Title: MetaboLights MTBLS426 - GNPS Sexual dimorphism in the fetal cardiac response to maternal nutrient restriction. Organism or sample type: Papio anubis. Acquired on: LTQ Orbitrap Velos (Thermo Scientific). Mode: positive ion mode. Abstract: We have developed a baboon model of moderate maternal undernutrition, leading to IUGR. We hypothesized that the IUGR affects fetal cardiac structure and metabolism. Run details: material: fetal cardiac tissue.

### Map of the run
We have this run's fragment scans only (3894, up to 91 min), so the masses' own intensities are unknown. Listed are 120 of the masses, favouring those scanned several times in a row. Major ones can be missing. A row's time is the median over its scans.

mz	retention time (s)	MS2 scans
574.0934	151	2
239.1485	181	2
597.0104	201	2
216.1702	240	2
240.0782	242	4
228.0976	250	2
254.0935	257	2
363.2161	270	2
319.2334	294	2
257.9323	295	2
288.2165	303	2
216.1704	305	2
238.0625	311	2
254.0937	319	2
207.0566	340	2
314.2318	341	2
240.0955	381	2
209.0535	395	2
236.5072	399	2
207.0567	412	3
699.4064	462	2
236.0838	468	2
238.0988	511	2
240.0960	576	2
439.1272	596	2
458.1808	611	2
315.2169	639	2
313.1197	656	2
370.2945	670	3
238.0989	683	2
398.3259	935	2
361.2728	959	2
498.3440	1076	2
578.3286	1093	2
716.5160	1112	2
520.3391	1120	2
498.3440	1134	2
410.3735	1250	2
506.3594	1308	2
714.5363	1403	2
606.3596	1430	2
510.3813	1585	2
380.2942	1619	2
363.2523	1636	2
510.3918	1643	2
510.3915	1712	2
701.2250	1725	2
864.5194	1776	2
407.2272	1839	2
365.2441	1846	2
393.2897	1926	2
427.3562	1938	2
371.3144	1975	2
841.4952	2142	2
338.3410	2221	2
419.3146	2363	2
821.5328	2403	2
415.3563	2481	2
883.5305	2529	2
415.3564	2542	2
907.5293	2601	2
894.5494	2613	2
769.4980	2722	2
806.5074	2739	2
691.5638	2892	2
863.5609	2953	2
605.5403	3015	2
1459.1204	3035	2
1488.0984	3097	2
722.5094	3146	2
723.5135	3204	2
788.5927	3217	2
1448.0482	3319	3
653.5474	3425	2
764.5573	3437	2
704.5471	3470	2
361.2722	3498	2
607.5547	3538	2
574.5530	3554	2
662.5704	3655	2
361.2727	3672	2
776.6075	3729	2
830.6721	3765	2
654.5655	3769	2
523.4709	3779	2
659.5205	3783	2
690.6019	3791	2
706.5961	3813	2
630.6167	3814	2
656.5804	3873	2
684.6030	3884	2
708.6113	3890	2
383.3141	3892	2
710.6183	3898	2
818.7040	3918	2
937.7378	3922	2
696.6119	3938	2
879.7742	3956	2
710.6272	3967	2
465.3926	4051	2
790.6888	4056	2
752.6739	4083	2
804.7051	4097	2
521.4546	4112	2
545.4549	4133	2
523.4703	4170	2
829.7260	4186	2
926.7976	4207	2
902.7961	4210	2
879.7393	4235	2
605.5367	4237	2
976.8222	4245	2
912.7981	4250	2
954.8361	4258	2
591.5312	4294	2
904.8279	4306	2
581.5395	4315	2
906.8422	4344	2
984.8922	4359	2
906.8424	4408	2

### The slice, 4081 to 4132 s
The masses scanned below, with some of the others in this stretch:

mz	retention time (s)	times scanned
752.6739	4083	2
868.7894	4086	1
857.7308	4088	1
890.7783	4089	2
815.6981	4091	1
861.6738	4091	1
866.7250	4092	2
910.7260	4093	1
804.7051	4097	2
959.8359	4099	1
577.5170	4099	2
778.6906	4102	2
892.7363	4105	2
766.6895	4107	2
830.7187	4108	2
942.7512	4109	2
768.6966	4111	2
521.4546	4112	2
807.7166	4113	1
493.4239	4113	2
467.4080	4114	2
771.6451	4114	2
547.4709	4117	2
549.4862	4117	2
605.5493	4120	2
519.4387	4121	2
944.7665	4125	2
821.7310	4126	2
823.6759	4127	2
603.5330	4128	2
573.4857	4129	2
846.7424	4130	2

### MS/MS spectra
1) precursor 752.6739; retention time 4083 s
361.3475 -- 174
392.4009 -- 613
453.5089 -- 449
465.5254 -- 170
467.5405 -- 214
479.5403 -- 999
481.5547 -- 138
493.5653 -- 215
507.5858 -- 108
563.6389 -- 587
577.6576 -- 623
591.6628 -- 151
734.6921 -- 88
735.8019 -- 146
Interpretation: Ion formula probably C46H90NO6+.

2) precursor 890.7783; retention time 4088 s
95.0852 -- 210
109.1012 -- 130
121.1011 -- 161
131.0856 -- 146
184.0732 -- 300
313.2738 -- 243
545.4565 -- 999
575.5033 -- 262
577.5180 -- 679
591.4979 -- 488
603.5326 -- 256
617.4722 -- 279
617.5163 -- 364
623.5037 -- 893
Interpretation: Low-mass fragments fit 131.0856 C10H11+, 121.1011 C9H13+, 109.1012 C8H13+, 95.0852 C7H11+. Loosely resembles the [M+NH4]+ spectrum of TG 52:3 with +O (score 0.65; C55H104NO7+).

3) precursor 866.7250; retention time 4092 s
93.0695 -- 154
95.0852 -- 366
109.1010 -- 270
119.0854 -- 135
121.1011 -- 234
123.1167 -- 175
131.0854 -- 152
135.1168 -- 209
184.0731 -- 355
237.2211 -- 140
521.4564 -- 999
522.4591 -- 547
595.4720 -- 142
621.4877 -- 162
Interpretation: triacylglycerol; TG 52:7; C55H92O6; [M+NH4]+.
Peak formulas, by exact mass:
- 621.4877: C41H65O4+
- 595.4720: C39H63O4+
- 521.4564: C33H61O4+
- 237.2211: C16H29O+
- 135.1168: C10H15+
- 131.0854: C10H11+
- 123.1167: C9H15+
- 121.1011: C9H13+
- 119.0854: C9H11+
- 109.1010: C8H13+
- 95.0852: C7H11+
- 93.0695: C7H9+

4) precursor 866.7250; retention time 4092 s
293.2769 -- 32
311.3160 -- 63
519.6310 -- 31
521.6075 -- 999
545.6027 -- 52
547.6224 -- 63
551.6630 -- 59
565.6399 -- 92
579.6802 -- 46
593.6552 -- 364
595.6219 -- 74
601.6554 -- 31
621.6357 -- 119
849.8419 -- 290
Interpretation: Ion formula C55H96NO6+; adduct and structure open. This scan alone may not settle the call.

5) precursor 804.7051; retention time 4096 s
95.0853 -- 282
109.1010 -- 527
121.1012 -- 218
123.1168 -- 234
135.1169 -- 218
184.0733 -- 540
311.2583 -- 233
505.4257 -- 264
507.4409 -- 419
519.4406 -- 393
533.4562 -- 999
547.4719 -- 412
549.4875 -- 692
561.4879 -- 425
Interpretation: triacylglycerol; TG 47:3; C50H90O6; [M+NH4]+. Only the total of carbons and double bonds is known.
Peak formulas, by exact mass:
- 561.4879: C36H65O4+
- 549.4875: C35H65O4+
- 547.4719: C35H63O4+
- 533.4562: C34H61O4+
- 519.4406: C33H59O4+
- 507.4409: C32H59O4+
- 505.4257: C32H57O4+
- 311.2583: C19H35O3+
- 135.1169: C10H15+
- 123.1168: C9H15+
- 121.1012: C9H13+
- 109.1010: C8H13+
- 95.0853: C7H11+

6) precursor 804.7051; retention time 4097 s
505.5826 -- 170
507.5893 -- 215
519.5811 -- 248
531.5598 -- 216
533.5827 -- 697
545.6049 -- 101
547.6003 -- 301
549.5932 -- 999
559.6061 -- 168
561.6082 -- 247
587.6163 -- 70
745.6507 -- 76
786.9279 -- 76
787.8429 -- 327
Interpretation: Ion formula probably C50H94NO6+.

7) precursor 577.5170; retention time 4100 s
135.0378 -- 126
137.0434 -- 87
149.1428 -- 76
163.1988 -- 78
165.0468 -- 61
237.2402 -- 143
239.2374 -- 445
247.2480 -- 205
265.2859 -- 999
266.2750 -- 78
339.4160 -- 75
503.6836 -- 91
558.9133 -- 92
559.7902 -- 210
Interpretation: Ion formula probably C37H69O4+. Much of the strong signal is not assigned to this ion.

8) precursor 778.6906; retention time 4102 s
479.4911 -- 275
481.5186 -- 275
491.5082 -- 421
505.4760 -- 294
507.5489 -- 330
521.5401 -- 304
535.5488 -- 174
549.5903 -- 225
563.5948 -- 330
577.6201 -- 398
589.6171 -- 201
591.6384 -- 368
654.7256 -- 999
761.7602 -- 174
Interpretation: Ion formula probably C48H92NO6+.

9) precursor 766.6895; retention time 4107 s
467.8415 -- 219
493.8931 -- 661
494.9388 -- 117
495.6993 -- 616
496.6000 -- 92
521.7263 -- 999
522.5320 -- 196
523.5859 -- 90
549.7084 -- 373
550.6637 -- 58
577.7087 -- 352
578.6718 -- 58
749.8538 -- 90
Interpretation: Ion formula C47H92NO6+; adduct and structure open. This scan alone may not settle the call. Much of the strong signal is not assigned to this ion.

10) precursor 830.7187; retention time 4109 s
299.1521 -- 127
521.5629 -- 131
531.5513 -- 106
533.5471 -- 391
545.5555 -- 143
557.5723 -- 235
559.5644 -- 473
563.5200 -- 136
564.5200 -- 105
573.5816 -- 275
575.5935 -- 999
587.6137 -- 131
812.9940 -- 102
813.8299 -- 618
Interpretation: Ion formula probably C52H96NO6+. This scan alone may not settle the call.

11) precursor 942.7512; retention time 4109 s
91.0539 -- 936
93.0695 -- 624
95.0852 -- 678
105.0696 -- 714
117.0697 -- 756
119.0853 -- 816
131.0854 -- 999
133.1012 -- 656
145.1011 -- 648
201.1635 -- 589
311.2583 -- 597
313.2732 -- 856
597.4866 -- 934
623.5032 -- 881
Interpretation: [M+NH4]+ of TG 58:11, C61H96O6 (rule-based lipid annotation). Sum composition; the individual chains are not resolved.
Peak formulas, by exact mass:
- 623.5032: C41H67O4+
- 597.4866: C39H65O4+
- 313.2732: C19H37O3+
- 311.2583: C19H35O3+
- 201.1635: C15H21+
- 145.1011: C11H13+
- 133.1012: C10H13+
- 131.0854: C10H11+
- 119.0853: C9H11+
- 117.0697: C9H9+
- 105.0696: C8H9+
- 95.0852: C7H11+
- 93.0695: C7H9+
- 91.0539: C7H7+

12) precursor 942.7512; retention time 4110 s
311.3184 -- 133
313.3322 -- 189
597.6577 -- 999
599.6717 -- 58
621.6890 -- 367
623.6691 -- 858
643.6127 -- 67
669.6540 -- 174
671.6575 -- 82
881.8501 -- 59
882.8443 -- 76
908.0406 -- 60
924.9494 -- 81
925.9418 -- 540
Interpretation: Ion formula probably C61H100NO6+.
Peak formulas, by exact mass:
- 669.6540: C46H85O2+
- 623.6691: C42H87O2+
- 621.6890: C43H89O+

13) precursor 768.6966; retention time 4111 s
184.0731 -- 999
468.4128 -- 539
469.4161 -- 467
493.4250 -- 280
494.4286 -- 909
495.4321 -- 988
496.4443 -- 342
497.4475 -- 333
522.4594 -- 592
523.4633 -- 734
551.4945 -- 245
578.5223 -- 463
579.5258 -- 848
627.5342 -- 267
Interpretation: No annotation.

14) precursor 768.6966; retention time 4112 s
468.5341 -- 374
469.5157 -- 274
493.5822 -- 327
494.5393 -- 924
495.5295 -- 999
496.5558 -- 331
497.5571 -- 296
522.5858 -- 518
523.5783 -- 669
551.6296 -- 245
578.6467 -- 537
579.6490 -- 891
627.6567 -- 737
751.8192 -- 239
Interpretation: Ion formula C47H92NO6+; adduct and structure open. The selected precursor is its M+2 isotope peak.

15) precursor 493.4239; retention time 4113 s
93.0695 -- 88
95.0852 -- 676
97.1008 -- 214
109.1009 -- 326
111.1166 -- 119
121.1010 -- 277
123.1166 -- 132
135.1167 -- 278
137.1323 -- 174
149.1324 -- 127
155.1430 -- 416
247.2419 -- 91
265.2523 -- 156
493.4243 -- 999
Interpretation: Ion formula C31H57O4+; adduct and structure open.
Peak formulas, by exact mass:
- 493.4243: precursor
- 265.2523: C18H33O+
- 247.2419: C18H31+
- 155.1430: C10H19O+
- 149.1324: C11H17+
- 137.1323: C10H17+
- 135.1167: C10H15+
- 123.1166: C9H15+
- 121.1010: C9H13+
- 111.1166: C8H15+
- 109.1009: C8H13+
- 97.1008: C7H13+
- 95.0852: C7H11+
- 93.0695: C7H9+

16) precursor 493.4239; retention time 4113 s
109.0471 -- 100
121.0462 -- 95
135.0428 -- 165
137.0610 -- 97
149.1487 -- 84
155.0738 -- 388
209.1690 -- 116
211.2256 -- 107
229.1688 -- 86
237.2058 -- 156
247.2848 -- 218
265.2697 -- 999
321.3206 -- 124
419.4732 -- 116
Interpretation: Ion formula C31H57O4+; adduct and structure open. This scan alone may not settle the call. Much of the strong signal is not assigned to this ion.

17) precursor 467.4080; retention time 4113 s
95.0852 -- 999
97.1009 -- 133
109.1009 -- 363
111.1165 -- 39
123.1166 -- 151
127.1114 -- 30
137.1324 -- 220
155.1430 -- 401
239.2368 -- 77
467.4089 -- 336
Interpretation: Ion formula probably C29H55O4+. Class: Glycerolipids.
Peak formulas, by exact mass:
- 467.4089: precursor
- 239.2368: C16H31O+
- 155.1430: C10H19O+
- 137.1324: C10H17+
- 123.1166: C9H15+
- 109.1009: C8H13+
- 97.1009: C7H13+
- 95.0852: C7H11+

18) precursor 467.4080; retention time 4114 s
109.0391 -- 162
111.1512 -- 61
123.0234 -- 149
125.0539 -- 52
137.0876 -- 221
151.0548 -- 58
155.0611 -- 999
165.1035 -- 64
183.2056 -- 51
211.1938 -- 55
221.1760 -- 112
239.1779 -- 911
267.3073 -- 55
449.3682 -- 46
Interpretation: Low-mass fragments fit 151.0548 C12H7+, 109.0391 C5H5N2O+.

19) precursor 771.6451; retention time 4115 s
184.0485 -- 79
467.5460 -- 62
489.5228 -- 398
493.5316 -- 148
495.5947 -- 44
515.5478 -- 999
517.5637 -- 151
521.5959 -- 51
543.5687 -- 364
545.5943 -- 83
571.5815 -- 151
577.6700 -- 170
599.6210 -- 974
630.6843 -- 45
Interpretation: Ion formula probably C47H88NaO6+. This scan alone may not settle the call.

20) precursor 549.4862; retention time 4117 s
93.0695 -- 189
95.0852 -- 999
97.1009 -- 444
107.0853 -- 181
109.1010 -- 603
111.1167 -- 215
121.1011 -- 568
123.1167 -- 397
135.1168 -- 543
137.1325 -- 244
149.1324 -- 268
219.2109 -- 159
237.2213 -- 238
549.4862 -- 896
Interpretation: Ion C35H65O4+, likely [M+H-H2O]+ of C35H66O5; structure open.
Peak formulas, by exact mass:
- 549.4862: precursor
- 237.2213: C16H29O+
- 219.2109: C16H27+
- 149.1324: C11H17+
- 137.1325: C10H17+
- 135.1168: C10H15+
- 123.1167: C9H15+
- 121.1011: C9H13+
- 111.1167: C8H15+
- 109.1010: C8H13+
- 107.0853: C8H11+
- 97.1009: C7H13+
- 95.0852: C7H11+
- 93.0695: C7H9+

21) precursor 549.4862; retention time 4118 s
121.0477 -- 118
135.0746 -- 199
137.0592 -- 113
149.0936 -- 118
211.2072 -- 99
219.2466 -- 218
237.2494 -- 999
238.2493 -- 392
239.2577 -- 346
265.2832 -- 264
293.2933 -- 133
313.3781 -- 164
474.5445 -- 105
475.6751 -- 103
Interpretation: Ion formula C35H65O4+; adduct and structure open. This scan alone may not settle the call. Much of the strong signal is not assigned to this ion.

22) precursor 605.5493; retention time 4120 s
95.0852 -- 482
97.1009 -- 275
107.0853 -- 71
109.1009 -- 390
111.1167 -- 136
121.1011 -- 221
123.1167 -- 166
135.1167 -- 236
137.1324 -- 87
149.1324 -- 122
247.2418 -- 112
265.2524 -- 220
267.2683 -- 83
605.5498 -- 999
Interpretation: Ion formula C39H73O4+; adduct and structure open.
Peak formulas, by exact mass:
- 605.5498: precursor
- 267.2683: C18H35O+
- 265.2524: C18H33O+
- 247.2418: C18H31+
- 149.1324: C11H17+
- 137.1324: C10H17+
- 135.1167: C10H15+
- 123.1167: C9H15+
- 121.1011: C9H13+
- 111.1167: C8H15+
- 109.1009: C8H13+
- 107.0853: C8H11+
- 97.1009: C7H13+
- 95.0852: C7H11+

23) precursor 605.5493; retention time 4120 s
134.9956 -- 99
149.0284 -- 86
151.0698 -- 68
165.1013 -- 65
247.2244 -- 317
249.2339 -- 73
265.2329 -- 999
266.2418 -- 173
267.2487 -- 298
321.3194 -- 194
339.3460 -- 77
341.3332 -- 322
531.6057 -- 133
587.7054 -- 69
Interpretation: Ion formula C39H73O4+; adduct and structure open. This scan alone may not settle the call. Much of the strong signal is not assigned to this ion.

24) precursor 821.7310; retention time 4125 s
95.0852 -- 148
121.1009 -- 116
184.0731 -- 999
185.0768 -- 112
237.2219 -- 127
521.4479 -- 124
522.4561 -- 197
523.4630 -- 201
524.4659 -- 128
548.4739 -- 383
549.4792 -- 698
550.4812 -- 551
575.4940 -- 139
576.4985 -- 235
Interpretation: Low-mass fragments fit 121.1009 C9H13+, 95.0852 C7H11+.

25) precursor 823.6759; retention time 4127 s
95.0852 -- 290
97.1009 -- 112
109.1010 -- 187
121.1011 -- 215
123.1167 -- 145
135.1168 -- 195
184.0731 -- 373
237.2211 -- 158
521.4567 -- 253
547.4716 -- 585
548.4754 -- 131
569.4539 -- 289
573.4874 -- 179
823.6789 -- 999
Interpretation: Low-mass fragments fit 135.1168 C10H15+, 123.1167 C9H15+, 121.1011 C9H13+, 109.1010 C8H13+, 97.1009 C7H13+, 95.0852 C7H11+.

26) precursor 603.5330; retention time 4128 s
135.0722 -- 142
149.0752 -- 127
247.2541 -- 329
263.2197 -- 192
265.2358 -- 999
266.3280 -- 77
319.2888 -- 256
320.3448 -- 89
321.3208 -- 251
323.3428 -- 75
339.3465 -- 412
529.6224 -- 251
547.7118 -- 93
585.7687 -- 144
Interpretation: Ion formula probably C39H71O4+. Much of the strong signal is not assigned to this ion.

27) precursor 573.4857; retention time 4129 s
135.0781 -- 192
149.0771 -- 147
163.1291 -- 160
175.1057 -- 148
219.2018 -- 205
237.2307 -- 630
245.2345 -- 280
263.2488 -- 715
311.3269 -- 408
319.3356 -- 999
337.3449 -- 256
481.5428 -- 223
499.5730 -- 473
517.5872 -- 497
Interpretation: Ion formula probably C37H65O4+. Much of the strong signal is not assigned to this ion.

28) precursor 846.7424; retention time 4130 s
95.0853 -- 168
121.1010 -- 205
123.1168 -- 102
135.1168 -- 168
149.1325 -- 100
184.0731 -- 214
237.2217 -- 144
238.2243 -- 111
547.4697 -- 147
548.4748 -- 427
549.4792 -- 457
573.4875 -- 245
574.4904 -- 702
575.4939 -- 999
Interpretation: Ion formula probably C53H98NO6+. The selected precursor is its M+2 isotope peak.

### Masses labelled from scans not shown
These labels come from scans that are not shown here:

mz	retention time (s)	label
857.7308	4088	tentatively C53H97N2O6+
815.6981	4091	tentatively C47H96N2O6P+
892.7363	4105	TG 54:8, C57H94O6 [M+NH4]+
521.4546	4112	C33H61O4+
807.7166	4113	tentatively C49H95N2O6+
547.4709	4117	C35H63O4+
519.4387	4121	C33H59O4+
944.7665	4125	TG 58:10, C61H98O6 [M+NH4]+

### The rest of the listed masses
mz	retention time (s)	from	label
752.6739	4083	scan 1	tentatively C46H90NO6+
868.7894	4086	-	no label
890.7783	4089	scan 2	no label
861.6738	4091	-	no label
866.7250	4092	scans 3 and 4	TG 52:7, C55H92O6 [M+NH4]+
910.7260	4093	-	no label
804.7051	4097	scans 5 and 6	TG 47:3, C50H90O6 [M+NH4]+
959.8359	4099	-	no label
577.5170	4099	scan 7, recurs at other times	tentatively C37H69O4+ (the spectrum may be mixed) (perhaps background, or a peak's tail)
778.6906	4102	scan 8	tentatively C48H92NO6+
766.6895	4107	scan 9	probably C47H92NO6+ (the spectrum may be mixed)
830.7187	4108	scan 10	tentatively C52H96NO6+
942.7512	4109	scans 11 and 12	TG 58:11, C61H96O6 [M+NH4]+
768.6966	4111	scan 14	perhaps an isotope peak of C47H92NO6+
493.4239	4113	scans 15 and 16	C31H57O4+
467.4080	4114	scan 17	tentatively C29H55O4+
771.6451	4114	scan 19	tentatively C47H88NaO6+
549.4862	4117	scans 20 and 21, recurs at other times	probably C35H66O5 [M+H-H2O]+ (perhaps background, or a peak's tail)
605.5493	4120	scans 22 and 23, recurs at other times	C39H73O4+ (perhaps background, or a peak's tail)
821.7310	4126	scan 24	no label
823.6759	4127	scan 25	no label
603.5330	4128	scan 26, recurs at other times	tentatively C39H71O4+ (the spectrum may be mixed) (perhaps background, or a peak's tail)
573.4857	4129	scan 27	tentatively C37H65O4+ (the spectrum may be mixed)
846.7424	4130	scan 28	perhaps an isotope peak of C53H98NO6+